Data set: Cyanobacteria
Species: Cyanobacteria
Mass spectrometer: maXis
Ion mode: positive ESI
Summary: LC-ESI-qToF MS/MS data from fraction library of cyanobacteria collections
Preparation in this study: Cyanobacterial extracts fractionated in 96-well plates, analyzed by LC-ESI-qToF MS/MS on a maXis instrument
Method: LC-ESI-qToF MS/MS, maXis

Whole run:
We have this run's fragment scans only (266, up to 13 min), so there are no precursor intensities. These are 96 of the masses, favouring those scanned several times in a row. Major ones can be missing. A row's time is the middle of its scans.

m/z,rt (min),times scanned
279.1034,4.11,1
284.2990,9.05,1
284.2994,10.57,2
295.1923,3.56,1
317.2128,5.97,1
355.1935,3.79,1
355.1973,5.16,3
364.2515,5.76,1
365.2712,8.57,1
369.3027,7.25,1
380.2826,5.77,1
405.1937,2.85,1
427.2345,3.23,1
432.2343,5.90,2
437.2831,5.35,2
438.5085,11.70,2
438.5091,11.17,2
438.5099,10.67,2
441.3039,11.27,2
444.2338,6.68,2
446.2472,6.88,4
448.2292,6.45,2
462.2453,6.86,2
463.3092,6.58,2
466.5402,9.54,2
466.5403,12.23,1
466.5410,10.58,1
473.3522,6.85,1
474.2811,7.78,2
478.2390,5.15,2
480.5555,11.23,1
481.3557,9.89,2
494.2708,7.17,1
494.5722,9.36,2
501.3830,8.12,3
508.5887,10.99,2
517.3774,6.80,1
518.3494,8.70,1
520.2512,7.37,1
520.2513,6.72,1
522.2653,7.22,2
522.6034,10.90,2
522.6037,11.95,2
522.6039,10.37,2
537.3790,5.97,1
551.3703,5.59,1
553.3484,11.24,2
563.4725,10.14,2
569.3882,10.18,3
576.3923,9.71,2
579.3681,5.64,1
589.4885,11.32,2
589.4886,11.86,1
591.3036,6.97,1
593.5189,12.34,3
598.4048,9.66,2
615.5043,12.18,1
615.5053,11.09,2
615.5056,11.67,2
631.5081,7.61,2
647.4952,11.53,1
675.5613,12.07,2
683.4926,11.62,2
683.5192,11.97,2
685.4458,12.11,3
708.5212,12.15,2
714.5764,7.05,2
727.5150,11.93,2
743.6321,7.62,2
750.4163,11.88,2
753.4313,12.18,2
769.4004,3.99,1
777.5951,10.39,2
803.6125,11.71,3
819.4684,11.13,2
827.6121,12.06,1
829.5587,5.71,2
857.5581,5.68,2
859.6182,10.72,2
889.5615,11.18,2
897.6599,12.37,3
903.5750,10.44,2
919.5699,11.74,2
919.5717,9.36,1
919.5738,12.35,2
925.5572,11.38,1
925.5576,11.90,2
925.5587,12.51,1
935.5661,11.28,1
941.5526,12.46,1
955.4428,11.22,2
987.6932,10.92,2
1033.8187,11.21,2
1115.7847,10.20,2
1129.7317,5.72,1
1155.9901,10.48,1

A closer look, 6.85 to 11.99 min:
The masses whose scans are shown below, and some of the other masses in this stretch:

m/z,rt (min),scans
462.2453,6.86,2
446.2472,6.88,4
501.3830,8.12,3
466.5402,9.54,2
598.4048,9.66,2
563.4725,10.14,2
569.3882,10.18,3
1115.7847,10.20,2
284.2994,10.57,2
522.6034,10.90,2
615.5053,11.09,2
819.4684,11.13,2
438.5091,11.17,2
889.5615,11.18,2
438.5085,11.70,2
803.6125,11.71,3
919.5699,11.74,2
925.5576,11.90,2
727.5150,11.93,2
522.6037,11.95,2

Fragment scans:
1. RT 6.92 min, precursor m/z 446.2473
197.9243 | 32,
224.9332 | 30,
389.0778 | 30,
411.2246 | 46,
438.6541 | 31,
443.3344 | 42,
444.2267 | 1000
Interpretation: Ion formula probably C24H38ClNNaO3+. This ion alone may not settle the call.

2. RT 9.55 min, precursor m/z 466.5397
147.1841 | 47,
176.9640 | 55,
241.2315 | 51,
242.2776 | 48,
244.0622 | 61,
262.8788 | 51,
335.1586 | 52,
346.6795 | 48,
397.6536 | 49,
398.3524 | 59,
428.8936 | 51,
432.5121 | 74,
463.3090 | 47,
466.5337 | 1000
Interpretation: Ion formula probably C32H68N+. This scan alone may not settle the call.

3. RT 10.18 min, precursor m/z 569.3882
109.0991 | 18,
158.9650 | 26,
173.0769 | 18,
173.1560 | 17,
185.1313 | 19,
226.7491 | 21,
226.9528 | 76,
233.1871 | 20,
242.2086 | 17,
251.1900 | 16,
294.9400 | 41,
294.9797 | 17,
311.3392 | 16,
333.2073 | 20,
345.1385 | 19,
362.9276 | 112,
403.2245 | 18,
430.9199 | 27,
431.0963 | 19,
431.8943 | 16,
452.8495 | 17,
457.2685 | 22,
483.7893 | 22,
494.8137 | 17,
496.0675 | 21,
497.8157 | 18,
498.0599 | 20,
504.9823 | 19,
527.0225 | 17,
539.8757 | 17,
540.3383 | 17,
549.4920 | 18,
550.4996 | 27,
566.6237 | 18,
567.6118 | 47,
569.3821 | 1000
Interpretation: Ion formula probably C33H54NaO6+. This ion alone may not settle the call.

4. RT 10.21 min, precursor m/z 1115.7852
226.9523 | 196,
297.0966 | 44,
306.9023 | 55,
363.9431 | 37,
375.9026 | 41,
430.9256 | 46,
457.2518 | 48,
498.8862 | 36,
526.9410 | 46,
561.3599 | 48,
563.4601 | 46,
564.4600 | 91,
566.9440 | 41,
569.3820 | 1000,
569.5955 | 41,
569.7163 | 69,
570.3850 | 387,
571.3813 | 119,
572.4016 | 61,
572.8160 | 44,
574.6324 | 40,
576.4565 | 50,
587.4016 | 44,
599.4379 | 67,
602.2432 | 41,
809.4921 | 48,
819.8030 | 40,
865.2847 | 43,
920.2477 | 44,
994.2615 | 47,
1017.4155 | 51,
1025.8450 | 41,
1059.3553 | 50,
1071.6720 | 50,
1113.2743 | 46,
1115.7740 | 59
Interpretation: Ion formula probably C66H108NaO12+. This ion alone may not settle the call. Much of the strong signal is not assigned to this ion.

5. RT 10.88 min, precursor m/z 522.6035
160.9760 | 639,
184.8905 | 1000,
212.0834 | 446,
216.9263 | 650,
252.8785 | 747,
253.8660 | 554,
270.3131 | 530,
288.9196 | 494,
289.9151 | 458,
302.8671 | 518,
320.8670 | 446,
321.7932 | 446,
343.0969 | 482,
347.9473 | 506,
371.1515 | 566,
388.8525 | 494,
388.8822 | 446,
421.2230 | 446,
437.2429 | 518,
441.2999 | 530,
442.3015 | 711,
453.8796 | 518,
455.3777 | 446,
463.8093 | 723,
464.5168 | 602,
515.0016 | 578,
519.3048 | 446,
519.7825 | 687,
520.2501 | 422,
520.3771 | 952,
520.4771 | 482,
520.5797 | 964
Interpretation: Ion formula probably C36H76N+. This scan alone may not settle the call.

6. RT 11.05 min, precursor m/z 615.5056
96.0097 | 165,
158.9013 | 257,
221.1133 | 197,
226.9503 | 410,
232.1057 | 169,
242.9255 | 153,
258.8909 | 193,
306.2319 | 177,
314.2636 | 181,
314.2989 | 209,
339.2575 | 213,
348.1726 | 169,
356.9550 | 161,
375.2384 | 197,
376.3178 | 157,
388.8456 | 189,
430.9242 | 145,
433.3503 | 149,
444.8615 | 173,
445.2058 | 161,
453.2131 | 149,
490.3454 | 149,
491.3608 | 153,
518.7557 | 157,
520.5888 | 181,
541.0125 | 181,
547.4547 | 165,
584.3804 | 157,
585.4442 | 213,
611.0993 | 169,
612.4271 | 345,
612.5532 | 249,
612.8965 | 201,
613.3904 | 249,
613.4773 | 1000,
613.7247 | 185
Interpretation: Ion formula probably C39H67O5+. This scan alone may not settle the call.

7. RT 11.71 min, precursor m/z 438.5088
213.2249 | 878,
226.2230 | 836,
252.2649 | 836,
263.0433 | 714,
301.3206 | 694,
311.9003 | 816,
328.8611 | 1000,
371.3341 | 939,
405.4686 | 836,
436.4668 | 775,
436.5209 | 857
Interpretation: Ion formula probably C30H64N+. This scan alone may not settle the call.

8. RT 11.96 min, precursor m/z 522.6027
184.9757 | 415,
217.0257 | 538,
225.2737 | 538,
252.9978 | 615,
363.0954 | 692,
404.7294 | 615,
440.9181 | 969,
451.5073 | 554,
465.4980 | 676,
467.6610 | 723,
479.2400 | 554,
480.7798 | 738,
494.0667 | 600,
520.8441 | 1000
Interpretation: Ion formula probably C36H76N+. This scan alone may not settle the call.

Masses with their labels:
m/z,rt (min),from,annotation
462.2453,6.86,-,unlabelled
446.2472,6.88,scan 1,tentatively C24H38ClNNaO3+
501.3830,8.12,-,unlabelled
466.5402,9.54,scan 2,tentatively C32H68N+
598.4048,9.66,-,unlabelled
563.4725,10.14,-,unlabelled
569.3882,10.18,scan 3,tentatively C33H54NaO6+
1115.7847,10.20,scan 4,tentatively C66H108NaO12+ (the spectrum may be mixed)
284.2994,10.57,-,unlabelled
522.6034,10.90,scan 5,tentatively C36H76N+
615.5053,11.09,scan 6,tentatively C39H67O5+
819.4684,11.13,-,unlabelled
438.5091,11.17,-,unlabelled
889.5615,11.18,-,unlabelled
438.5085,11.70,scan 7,tentatively C30H64N+
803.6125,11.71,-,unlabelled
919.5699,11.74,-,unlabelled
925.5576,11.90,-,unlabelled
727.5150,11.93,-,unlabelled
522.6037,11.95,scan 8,tentatively C36H76N+